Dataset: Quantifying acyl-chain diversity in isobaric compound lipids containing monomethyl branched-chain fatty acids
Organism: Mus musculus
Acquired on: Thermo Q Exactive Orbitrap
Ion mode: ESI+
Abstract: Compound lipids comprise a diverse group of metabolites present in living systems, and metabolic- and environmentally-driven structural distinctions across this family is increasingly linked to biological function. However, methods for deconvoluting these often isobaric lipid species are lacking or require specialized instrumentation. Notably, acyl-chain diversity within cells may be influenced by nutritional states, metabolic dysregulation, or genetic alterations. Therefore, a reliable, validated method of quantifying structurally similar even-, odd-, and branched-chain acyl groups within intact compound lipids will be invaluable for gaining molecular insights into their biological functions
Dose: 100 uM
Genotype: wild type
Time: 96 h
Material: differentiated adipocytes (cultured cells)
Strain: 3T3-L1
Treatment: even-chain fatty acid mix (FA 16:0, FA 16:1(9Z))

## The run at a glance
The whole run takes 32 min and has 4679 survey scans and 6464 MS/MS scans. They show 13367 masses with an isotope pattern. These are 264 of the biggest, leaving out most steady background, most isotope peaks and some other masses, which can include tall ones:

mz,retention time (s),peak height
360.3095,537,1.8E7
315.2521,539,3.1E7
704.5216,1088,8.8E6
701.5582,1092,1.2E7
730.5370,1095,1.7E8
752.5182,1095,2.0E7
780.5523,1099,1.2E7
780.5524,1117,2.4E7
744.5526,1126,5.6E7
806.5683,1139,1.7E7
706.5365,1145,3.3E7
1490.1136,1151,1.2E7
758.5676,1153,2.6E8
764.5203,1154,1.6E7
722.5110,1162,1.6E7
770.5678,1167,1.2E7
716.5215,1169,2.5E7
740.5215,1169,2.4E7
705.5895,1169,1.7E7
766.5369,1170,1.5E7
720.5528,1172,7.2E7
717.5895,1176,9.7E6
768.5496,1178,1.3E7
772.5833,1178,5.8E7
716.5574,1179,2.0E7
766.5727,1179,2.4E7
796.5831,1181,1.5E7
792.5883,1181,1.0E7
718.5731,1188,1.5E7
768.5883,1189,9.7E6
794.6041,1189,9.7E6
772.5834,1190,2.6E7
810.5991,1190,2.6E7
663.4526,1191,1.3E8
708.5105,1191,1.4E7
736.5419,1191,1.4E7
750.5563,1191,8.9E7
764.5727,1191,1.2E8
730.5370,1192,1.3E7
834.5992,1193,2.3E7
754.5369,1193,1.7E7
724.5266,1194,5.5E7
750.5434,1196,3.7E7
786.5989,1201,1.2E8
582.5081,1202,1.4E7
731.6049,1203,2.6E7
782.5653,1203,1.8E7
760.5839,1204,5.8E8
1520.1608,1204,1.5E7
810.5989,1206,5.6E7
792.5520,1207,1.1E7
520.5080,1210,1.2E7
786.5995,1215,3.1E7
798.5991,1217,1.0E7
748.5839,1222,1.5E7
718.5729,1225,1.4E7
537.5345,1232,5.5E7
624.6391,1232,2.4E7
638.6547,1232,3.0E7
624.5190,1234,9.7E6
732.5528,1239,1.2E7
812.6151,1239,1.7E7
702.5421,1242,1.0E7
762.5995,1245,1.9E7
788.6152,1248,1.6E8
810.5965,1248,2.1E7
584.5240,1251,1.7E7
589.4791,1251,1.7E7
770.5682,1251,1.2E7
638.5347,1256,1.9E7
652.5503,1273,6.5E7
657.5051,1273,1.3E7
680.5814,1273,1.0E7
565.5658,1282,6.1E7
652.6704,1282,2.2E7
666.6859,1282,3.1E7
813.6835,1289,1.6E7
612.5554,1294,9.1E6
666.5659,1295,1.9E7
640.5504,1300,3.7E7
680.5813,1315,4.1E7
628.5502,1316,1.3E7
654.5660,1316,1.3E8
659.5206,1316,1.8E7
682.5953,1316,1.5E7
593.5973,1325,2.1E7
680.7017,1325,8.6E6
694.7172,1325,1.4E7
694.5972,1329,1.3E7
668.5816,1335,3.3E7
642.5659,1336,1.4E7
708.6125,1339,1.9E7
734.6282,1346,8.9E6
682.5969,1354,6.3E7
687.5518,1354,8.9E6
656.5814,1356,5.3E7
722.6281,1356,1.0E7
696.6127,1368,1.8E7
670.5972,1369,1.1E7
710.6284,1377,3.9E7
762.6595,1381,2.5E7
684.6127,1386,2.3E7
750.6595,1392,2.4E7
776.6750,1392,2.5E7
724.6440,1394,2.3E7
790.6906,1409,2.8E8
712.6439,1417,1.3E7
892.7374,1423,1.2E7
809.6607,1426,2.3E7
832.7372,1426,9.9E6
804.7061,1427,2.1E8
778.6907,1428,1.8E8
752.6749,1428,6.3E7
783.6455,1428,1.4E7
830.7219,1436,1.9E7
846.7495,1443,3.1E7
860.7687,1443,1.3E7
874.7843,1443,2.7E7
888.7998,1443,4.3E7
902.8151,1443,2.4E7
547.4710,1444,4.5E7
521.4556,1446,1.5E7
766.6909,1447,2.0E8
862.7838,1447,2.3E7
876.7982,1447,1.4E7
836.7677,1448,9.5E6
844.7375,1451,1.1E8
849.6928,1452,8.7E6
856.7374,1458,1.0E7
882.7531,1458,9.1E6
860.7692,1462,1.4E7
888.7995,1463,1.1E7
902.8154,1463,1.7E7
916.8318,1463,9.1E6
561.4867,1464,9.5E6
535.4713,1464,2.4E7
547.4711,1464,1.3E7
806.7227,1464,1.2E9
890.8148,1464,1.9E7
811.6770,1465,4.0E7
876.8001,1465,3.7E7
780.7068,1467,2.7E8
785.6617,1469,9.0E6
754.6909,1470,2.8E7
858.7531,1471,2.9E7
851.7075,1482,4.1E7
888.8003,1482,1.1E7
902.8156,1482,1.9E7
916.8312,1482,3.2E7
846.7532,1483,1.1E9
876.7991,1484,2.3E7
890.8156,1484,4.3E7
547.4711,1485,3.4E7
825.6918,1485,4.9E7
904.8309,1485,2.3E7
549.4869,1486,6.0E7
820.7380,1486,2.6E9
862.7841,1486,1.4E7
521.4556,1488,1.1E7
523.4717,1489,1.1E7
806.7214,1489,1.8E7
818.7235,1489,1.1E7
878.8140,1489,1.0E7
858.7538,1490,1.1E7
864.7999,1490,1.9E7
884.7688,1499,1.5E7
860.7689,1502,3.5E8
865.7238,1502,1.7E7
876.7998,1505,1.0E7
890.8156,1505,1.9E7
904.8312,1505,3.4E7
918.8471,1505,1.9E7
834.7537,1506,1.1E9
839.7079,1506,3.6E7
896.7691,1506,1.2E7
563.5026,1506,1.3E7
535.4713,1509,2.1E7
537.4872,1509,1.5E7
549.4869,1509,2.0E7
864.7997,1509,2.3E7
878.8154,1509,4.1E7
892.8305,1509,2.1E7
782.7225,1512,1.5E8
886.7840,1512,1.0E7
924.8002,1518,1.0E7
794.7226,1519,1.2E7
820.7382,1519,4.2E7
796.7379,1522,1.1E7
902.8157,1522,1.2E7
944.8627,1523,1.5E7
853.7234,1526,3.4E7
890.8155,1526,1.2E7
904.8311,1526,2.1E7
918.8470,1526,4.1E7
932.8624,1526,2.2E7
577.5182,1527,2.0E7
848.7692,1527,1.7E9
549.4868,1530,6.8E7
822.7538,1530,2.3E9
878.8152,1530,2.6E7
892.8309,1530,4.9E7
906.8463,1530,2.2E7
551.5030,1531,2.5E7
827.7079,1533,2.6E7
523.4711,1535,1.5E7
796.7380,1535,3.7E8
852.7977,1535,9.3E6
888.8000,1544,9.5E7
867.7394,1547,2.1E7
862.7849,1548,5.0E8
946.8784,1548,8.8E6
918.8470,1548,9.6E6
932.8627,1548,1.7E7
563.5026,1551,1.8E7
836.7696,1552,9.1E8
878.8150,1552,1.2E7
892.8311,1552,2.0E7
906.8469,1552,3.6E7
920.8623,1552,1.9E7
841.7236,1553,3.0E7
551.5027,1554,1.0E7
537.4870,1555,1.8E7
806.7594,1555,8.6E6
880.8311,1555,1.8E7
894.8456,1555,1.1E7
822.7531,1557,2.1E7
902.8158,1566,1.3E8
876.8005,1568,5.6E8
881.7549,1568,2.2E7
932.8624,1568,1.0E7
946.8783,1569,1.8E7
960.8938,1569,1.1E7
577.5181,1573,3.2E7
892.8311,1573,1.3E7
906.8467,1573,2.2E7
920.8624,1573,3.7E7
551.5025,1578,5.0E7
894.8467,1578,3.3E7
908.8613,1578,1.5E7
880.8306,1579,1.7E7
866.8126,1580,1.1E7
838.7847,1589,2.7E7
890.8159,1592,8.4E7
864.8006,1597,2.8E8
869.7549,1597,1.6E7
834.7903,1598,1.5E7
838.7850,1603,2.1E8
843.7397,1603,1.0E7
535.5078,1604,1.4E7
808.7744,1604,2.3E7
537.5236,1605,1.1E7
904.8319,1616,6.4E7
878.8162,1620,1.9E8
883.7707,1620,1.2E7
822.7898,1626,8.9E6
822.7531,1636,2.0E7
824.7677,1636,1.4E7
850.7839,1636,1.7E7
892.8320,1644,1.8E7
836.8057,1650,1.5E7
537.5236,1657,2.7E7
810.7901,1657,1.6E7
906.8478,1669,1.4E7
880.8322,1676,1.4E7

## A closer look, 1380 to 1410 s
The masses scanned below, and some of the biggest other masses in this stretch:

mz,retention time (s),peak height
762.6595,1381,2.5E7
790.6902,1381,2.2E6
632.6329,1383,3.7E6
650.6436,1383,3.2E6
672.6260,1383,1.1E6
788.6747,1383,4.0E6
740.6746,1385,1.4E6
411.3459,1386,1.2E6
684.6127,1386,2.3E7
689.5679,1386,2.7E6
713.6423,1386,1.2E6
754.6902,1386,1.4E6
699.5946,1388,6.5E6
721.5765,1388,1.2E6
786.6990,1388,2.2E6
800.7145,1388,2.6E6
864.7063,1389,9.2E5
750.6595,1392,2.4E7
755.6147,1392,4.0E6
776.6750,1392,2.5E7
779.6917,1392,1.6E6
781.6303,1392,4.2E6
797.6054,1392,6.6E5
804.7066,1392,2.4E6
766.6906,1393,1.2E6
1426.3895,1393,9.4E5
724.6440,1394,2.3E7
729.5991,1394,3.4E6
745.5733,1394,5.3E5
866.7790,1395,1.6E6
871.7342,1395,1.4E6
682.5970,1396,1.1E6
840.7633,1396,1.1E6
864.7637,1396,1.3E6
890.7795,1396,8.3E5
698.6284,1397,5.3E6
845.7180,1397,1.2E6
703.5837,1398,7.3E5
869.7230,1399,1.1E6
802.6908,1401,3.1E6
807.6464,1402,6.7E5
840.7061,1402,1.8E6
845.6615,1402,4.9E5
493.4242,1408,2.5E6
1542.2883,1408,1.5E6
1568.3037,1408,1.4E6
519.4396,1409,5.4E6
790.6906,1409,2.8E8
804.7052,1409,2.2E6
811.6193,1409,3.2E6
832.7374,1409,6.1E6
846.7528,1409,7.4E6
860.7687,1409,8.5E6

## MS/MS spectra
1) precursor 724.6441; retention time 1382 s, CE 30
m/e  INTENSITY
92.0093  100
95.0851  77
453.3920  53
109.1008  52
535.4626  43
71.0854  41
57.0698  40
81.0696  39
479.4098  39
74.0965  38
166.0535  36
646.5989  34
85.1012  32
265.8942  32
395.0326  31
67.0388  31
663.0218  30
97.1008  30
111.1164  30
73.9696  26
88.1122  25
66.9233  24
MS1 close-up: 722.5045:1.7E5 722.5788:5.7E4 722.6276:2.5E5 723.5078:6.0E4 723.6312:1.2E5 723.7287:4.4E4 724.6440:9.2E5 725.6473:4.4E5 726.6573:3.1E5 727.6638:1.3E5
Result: Composition C44H86NO6+; not identified further. (p = 1.00).
Peak assignments: m/z 57.0698 C4H9+; m/z 71.0854 C5H11+; m/z 81.0696 C6H9+; m/z 85.1012 C6H13+; m/z 95.0851 C7H11+; m/z 97.1008 C7H13+; m/z 109.1008 C8H13+; m/z 111.1164 C8H15+; m/z 453.3920 C28H53O4+; m/z 479.4098 C30H55O4+

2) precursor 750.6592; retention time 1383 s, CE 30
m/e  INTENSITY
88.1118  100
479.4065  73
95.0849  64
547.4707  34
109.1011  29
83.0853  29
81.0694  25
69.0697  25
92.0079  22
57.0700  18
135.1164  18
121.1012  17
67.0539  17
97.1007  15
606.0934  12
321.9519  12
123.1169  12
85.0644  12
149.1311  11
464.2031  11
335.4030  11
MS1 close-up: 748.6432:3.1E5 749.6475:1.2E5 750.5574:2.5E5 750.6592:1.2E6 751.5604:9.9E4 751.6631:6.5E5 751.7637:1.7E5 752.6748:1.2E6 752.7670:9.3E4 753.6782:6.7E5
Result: Composition C46H88NO6+; not identified further. (p = 1.00). Class: Glycerolipids.
Peak assignments: m/z 57.0700 C4H9+; m/z 67.0539 C5H7+; m/z 69.0697 C5H9+; m/z 81.0694 C6H9+; m/z 83.0853 C6H11+; m/z 85.0644 C5H9O+; m/z 95.0849 C7H11+; m/z 97.1007 C7H13+; m/z 109.1011 C8H13+; m/z 121.1012 C9H13+; m/z 123.1169 C9H15+; m/z 135.1164 C10H15+; m/z 547.4707 C35H63O4+

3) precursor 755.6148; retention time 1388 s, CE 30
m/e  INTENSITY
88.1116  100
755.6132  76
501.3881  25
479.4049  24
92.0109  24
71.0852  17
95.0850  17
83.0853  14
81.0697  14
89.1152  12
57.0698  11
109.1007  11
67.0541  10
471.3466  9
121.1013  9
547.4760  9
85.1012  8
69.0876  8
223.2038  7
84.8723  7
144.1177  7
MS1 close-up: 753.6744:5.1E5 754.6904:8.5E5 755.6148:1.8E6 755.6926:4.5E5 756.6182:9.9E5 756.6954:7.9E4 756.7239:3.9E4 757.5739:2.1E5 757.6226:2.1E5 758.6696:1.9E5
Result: Composition C46H84NaO6+; not identified further.

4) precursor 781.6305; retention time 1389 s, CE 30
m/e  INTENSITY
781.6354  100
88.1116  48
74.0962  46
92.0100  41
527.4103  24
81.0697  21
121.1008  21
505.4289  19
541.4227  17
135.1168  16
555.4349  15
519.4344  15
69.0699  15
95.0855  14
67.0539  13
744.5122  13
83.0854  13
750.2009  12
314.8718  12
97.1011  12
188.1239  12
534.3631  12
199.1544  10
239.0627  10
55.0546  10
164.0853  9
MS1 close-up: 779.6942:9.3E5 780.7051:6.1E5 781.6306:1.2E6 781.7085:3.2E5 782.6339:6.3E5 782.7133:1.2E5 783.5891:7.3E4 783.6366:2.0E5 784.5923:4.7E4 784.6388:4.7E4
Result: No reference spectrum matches. No confident formula. By mass alone: 135.1168 C10H15+, 121.1008 C9H13+, 97.1011 C7H13+, 95.0855 C7H11+, 88.1116 C5H14N+, 83.0854 C6H11+, 81.0697 C6H9+, 74.0962 C4H12N+, 69.0699 C5H9+, 67.0539 C5H7+, 55.0546 C4H7+.

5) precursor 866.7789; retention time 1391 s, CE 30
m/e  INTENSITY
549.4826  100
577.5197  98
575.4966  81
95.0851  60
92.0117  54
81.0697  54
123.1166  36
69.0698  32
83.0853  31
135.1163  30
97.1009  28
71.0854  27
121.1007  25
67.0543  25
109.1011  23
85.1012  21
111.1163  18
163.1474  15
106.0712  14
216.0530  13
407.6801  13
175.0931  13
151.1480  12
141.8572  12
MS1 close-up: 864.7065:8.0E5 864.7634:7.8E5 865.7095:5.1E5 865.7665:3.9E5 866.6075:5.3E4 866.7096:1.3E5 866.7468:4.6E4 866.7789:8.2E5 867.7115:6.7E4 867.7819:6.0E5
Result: Composition C53H104NO7+; not identified further. (p = 0.99). Class: Glycerolipids.
Peak assignments: m/z 67.0543 C5H7+; m/z 69.0698 C5H9+; m/z 71.0854 C5H11+; m/z 81.0697 C6H9+; m/z 83.0853 C6H11+; m/z 85.1012 C6H13+; m/z 95.0851 C7H11+; m/z 97.1009 C7H13+; m/z 109.1011 C8H13+; m/z 111.1163 C8H15+; m/z 121.1007 C9H13+; m/z 123.1166 C9H15+; m/z 135.1163 C10H15+; m/z 151.1480 C11H19+; m/z 163.1474 C12H19+

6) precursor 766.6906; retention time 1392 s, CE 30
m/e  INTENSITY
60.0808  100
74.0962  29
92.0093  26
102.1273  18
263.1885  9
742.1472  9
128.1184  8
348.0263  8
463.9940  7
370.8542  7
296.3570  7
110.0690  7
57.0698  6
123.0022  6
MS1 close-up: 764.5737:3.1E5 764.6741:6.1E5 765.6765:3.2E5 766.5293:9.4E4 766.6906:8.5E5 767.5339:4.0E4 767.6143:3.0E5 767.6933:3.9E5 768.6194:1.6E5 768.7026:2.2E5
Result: Tentative composition C47H92NO6+. A better scan would help confirm this. (p = 0.72).
Peak assignments: m/z 57.0698 C4H9+

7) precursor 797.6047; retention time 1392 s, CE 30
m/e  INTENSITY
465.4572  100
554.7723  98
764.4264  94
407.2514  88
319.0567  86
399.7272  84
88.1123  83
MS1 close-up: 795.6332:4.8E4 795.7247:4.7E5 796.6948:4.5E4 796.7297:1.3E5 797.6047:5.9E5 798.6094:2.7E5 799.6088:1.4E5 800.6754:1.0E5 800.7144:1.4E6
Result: Composition C48H86KO6+; not identified further. This ion alone may not settle the call. Some main peaks are unassigned, so the spectrum may be mixed.

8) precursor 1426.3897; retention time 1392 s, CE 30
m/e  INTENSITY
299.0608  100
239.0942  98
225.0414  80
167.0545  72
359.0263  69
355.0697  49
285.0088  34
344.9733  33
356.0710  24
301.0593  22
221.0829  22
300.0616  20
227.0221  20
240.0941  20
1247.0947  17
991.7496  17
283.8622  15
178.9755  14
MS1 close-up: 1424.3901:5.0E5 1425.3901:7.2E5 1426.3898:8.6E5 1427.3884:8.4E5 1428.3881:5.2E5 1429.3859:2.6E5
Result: Likely siloxane background ion. (p = 0.95)

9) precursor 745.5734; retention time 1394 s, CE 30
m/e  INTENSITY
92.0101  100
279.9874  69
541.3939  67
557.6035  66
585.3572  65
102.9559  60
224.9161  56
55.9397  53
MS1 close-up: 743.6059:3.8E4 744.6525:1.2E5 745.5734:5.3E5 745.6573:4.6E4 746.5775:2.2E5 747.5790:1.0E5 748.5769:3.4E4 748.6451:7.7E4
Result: This mass peaks at the same time as that of scan 1, and the two masses fit one molecule, C44H82O6, as [M+NH4]+ there and [M+K]+ here. That would make the ion C44H82KO6+.

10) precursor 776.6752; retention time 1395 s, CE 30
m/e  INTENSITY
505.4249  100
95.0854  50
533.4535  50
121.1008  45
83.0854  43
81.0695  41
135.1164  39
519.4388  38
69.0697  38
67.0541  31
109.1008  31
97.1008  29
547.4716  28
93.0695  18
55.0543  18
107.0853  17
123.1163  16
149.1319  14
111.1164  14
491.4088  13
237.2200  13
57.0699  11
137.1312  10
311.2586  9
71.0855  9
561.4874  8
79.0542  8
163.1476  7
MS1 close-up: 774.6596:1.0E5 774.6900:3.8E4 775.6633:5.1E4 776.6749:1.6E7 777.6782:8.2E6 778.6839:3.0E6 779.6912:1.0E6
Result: Comes out with scan 7, and together they fit one molecule, C48H86O6, as [M+K]+ there and [M+NH4]+ here. Level 3: TG 45:3 | C48H86O6 | [M+NH4]+.
Peak assignments: m/z 55.0543 C4H7+; m/z 57.0699 C4H9+; m/z 67.0541 C5H7+; m/z 69.0697 C5H9+; m/z 71.0855 C5H11+; m/z 79.0542 C6H7+; m/z 81.0695 C6H9+; m/z 83.0854 C6H11+; m/z 93.0695 C7H9+; m/z 95.0854 C7H11+; m/z 97.1008 C7H13+; m/z 107.0853 C8H11+; m/z 109.1008 C8H13+; m/z 111.1164 C8H15+; m/z 121.1008 C9H13+; m/z 123.1163 C9H15+; m/z 135.1164 C10H15+; m/z 137.1312 C10H17+; m/z 149.1319 C11H17+; m/z 163.1476 C12H19+; m/z 237.2200 C16H29O+; m/z 491.4088 C31H55O4+; m/z 505.4249 C32H57O4+; m/z 519.4388 C33H59O4+; m/z 533.4535 C34H61O4+; m/z 547.4716 C35H63O4+; m/z 561.4874 C36H65O4+

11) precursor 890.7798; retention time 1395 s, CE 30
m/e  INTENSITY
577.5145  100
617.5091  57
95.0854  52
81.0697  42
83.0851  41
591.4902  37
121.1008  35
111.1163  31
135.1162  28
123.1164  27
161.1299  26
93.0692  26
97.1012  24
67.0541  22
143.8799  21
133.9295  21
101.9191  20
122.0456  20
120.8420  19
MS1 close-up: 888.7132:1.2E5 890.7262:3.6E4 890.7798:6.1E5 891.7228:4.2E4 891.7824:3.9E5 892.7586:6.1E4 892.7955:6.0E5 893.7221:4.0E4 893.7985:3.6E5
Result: Tentative composition C55H104NO7+. (p = 0.79).
Peak assignments: m/z 67.0541 C5H7+; m/z 81.0697 C6H9+; m/z 83.0851 C6H11+; m/z 93.0692 C7H9+; m/z 95.0854 C7H11+; m/z 97.1012 C7H13+; m/z 111.1163 C8H15+; m/z 121.1008 C9H13+; m/z 123.1164 C9H15+; m/z 135.1162 C10H15+

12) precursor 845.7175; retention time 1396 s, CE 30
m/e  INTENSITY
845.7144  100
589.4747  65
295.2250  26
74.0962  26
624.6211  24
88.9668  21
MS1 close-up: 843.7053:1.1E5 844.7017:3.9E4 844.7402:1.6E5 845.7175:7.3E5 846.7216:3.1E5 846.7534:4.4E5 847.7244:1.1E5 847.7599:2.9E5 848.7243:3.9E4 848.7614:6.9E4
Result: Tentative composition C51H98NaO7+. This ion alone may not settle the call.

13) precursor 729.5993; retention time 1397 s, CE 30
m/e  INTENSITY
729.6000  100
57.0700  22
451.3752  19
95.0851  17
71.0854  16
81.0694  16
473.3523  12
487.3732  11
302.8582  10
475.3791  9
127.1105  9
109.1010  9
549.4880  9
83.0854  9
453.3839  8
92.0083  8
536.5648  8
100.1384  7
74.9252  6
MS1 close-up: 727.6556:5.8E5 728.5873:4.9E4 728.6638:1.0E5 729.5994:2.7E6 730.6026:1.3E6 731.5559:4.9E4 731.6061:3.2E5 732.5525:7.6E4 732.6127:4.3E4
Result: This mass peaks at the same time as that of scan 1, and the two masses fit one molecule, C44H82O6, as [M+NH4]+ there and [M+Na]+ here. That would make the ion C44H82NaO6+.
Peak assignments: m/z 57.0700 C4H9+; m/z 71.0854 C5H11+; m/z 81.0694 C6H9+; m/z 83.0854 C6H11+; m/z 95.0851 C7H11+; m/z 109.1010 C8H13+; m/z 127.1105 C8H15O+; m/z 451.3752 C26H52NaO4+; m/z 487.3732 C29H52NaO4+; m/z 549.4880 C35H65O4+; m/z 729.6000 precursor

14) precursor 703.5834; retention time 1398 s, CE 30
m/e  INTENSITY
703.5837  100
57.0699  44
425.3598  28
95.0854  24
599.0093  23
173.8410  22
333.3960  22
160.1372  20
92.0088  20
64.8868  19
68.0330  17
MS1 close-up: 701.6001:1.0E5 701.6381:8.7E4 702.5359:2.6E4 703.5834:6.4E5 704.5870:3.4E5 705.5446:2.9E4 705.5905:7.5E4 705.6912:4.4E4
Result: Composition C42H80NaO6+; not identified further. This ion alone may not settle the call.

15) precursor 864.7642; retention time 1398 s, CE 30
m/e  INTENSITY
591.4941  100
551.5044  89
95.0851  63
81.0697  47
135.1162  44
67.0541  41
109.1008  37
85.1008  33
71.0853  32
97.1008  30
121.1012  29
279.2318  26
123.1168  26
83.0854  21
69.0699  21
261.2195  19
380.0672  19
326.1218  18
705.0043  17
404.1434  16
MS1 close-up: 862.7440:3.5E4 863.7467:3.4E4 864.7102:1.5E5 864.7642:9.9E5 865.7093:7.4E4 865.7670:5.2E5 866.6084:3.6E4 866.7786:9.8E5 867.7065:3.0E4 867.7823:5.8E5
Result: Tentative composition C53H102NO7+. A better scan would help confirm this. (p = 0.90).
Peak assignments: m/z 67.0541 C5H7+; m/z 69.0699 C5H9+; m/z 71.0853 C5H11+; m/z 81.0697 C6H9+; m/z 83.0854 C6H11+; m/z 85.1008 C6H13+; m/z 95.0851 C7H11+; m/z 97.1008 C7H13+; m/z 109.1008 C8H13+; m/z 121.1012 C9H13+; m/z 123.1168 C9H15+; m/z 135.1162 C10H15+; m/z 279.2318 C18H31O2+

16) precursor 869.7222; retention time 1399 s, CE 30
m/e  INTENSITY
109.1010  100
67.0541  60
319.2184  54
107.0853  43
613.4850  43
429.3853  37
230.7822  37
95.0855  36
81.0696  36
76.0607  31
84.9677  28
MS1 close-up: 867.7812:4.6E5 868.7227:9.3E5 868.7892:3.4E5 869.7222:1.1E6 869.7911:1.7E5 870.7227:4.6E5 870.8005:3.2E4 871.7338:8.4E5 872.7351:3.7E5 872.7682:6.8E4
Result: Tentative composition C53H98NaO7+.
Peak assignments: m/z 67.0541 C5H7+; m/z 81.0696 C6H9+; m/z 95.0855 C7H11+; m/z 107.0853 C8H11+; m/z 109.1010 C8H13+

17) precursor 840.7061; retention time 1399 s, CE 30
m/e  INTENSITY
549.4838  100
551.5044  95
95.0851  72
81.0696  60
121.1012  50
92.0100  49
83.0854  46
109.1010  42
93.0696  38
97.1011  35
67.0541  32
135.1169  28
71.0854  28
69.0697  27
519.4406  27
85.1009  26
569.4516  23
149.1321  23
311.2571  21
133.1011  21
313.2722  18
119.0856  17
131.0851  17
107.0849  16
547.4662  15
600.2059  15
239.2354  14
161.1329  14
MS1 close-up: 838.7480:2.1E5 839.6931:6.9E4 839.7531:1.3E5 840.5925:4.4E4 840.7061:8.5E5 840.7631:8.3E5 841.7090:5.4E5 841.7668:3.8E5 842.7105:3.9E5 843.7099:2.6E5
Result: Composition C53H94NO6+; not identified further. (p = 1.00) The spectrum may be mixed.
Peak assignments: m/z 67.0541 C5H7+; m/z 69.0697 C5H9+; m/z 71.0854 C5H11+; m/z 81.0696 C6H9+; m/z 83.0854 C6H11+; m/z 85.1009 C6H13+; m/z 93.0696 C7H9+; m/z 95.0851 C7H11+; m/z 97.1011 C7H13+; m/z 107.0849 C8H11+; m/z 109.1010 C8H13+; m/z 119.0856 C9H11+; m/z 121.1012 C9H13+; m/z 131.0851 C10H11+; m/z 133.1011 C10H13+; m/z 135.1169 C10H15+; m/z 149.1321 C11H17+; m/z 161.1329 C12H17+; m/z 239.2354 C16H31O+; m/z 311.2571 C19H35O3+; m/z 313.2722 C19H37O3+; m/z 519.4406 C33H59O4+; m/z 551.5044 C38H65NO+•

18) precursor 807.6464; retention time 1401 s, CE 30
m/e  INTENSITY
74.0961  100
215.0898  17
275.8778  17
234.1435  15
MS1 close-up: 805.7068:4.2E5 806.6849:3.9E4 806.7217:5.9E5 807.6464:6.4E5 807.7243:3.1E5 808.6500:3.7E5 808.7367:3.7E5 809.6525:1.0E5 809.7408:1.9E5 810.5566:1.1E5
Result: Composition C50H88NaO6+; not identified further. This ion alone may not settle the call. Some main peaks are unassigned, so the spectrum may be mixed.

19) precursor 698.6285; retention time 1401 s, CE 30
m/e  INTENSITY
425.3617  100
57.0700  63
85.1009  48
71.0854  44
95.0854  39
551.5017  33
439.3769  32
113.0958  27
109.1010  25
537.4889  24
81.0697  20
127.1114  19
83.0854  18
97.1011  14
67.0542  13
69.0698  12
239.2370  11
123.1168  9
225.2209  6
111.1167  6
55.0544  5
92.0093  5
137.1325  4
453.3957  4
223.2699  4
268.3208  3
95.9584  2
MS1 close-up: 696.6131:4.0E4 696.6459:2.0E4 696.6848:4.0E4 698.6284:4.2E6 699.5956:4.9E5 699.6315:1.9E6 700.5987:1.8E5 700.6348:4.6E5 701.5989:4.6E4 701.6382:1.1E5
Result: [M+NH4]+ of TG 39:0, C42H80O6 (rule-based lipid annotation).
Peak assignments: m/z 55.0544 C4H7+; m/z 57.0700 C4H9+; m/z 67.0542 C5H7+; m/z 69.0698 C5H9+; m/z 71.0854 C5H11+; m/z 81.0697 C6H9+; m/z 83.0854 C6H11+; m/z 85.1009 C6H13+; m/z 95.0854 C7H11+; m/z 97.1011 C7H13+; m/z 109.1010 C8H13+; m/z 111.1167 C8H15+; m/z 113.0958 C7H13O+; m/z 123.1168 C9H15+; m/z 127.1114 C8H15O+; m/z 137.1325 C10H17+; m/z 225.2209 C15H29O+; m/z 239.2370 C16H31O+; m/z 425.3617 C26H49O4+; m/z 439.3769 C27H51O4+; m/z 551.5017 C35H67O4+

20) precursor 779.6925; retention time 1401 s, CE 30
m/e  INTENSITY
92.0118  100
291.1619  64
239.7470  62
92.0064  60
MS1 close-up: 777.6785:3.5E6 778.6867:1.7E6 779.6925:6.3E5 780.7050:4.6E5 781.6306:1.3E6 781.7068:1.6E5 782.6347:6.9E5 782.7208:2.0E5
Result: Tentative composition C48H92NO6+. The selected precursor is its M+1 isotope peak.

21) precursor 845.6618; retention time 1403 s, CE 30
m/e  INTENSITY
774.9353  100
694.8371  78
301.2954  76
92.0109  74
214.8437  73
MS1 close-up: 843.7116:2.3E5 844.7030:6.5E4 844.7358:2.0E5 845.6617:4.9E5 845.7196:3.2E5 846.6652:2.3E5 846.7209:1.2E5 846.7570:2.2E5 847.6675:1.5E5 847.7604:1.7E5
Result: Tentative composition C53H90NaO6+. This ion alone may not settle the call. Some main peaks are unassigned, so the spectrum may be mixed.

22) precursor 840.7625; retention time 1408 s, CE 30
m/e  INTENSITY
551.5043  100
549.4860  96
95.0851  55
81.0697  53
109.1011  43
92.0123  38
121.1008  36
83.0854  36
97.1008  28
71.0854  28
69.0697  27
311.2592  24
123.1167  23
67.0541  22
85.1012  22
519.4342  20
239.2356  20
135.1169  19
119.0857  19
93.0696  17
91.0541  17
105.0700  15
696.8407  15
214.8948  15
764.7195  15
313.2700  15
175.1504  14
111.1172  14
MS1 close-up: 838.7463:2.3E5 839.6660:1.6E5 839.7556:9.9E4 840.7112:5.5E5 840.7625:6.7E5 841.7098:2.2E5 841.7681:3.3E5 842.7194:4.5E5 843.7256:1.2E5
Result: Composition C51H102NO7+; not identified further. (p = 0.92). Class: Glycerolipids.
Peak assignments: m/z 67.0541 C5H7+; m/z 69.0697 C5H9+; m/z 71.0854 C5H11+; m/z 81.0697 C6H9+; m/z 83.0854 C6H11+; m/z 85.1012 C6H13+; m/z 91.0541 C7H7+; m/z 93.0696 C7H9+; m/z 95.0851 C7H11+; m/z 97.1008 C7H13+; m/z 105.0700 C8H9+; m/z 109.1011 C8H13+; m/z 111.1172 C8H15+; m/z 119.0857 C9H11+; m/z 121.1008 C9H13+; m/z 123.1167 C9H15+; m/z 135.1169 C10H15+; m/z 239.2356 C16H31O+; m/z 311.2592 C22H33N+•

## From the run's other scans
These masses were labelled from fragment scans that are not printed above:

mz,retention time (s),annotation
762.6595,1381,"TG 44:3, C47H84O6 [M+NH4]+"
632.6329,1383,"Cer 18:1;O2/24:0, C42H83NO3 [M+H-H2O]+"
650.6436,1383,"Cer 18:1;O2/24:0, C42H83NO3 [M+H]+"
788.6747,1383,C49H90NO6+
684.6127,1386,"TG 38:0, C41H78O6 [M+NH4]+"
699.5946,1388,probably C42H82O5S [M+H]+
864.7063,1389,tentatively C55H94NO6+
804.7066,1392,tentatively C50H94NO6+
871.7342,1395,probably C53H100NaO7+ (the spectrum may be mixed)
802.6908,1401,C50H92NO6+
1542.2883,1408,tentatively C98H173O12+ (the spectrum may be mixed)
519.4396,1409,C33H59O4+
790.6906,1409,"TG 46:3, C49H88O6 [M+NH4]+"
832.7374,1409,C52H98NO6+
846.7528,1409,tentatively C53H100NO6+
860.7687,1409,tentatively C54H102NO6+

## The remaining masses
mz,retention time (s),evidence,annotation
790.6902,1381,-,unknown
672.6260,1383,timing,probably [M+Na]+ of the molecule that gives 650.6436 (Cer 18:1;O2/24:0)
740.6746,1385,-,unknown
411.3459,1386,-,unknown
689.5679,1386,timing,probably [M+Na]+ of the molecule that gives 684.6127 (TG 38:0)
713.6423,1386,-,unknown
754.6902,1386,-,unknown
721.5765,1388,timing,probably [M+Na]+ of the molecule that gives 699.5946 (C42H82O5S)
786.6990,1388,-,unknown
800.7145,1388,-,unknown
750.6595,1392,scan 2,C46H88NO6+
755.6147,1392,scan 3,probably C46H84NaO6+
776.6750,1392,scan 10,"TG 45:3, C48H86O6 [M+NH4]+"
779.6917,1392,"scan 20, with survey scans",probably an isotope peak of 776.6750
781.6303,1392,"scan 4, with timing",probably [M+Na]+ of the molecule that gives 776.6750 (TG 45:3)
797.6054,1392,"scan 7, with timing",probably [M+K]+ of the molecule that gives 776.6750 (TG 45:3)
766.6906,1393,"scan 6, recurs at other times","tentatively C47H92NO6+ (perhaps background, or a peak's tail)"
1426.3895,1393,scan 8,probably a siloxane background ion
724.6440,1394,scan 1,"C44H86NO6+, which with 729.5991 and 745.5733 fits [M+NH4]+ of C44H82O6"
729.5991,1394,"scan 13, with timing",probably [M+Na]+ of the molecule that gives 724.6440 (C44H82O6)
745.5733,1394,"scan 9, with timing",probably [M+K]+ of the molecule that gives 724.6440 (C44H82O6)
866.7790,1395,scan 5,C53H104NO7+
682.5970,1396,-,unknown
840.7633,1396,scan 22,C51H102NO7+
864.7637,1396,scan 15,tentatively C53H102NO7+
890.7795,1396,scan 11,tentatively C55H104NO7+
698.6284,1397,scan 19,"TG 39:0, C42H80O6 [M+NH4]+"
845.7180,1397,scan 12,tentatively C51H98NaO7+
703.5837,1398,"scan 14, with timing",probably [M+Na]+ of the molecule that gives 698.6284 (TG 39:0)
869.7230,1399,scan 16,tentatively C53H98NaO7+
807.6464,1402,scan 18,probably C50H88NaO6+ (the spectrum may be mixed)
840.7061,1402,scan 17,C53H94NO6+ (the spectrum may be mixed)
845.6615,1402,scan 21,tentatively C53H90NaO6+ (the spectrum may be mixed)
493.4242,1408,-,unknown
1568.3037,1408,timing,probably [2M+Na]+ of the molecule that gives 790.6906 (TG 46:3)
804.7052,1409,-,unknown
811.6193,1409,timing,probably [M+K]+ of the molecule that gives 790.6906 (TG 46:3)

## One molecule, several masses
- At 1383 s, 2 masses probably come from one molecule, Cer 18:1;O2/24:0 (C42H83NO3): 650.6436 [M+H]+ and 672.6260 [M+Na]+.
- At 1386 s, 2 masses probably come from one molecule, TG 38:0 (C41H78O6): 684.6127 [M+NH4]+ and 689.5679 [M+Na]+.
- At 1388 s, 2 masses probably come from one molecule, C42H82O5S: 699.5946 [M+H]+ and 721.5765 [M+Na]+.
- At 1392 s, 3 masses probably come from one molecule, TG 45:3 (C48H86O6): 776.6750 [M+NH4]+, 781.6303 [M+Na]+ and 797.6054 [M+K]+.
- At 1394 s, 3 masses probably come from one molecule, C44H82O6: 724.6440 [M+NH4]+, 729.5991 [M+Na]+ and 745.5733 [M+K]+.
- At 1397 s, 2 masses probably come from one molecule, TG 39:0 (C42H80O6): 698.6284 [M+NH4]+ and 703.5837 [M+Na]+.
- At 1409 s, 3 masses probably come from one molecule, TG 46:3 (C49H88O6): 790.6906 [M+NH4]+, 811.6193 [M+K]+ and 1568.3037 [2M+Na]+.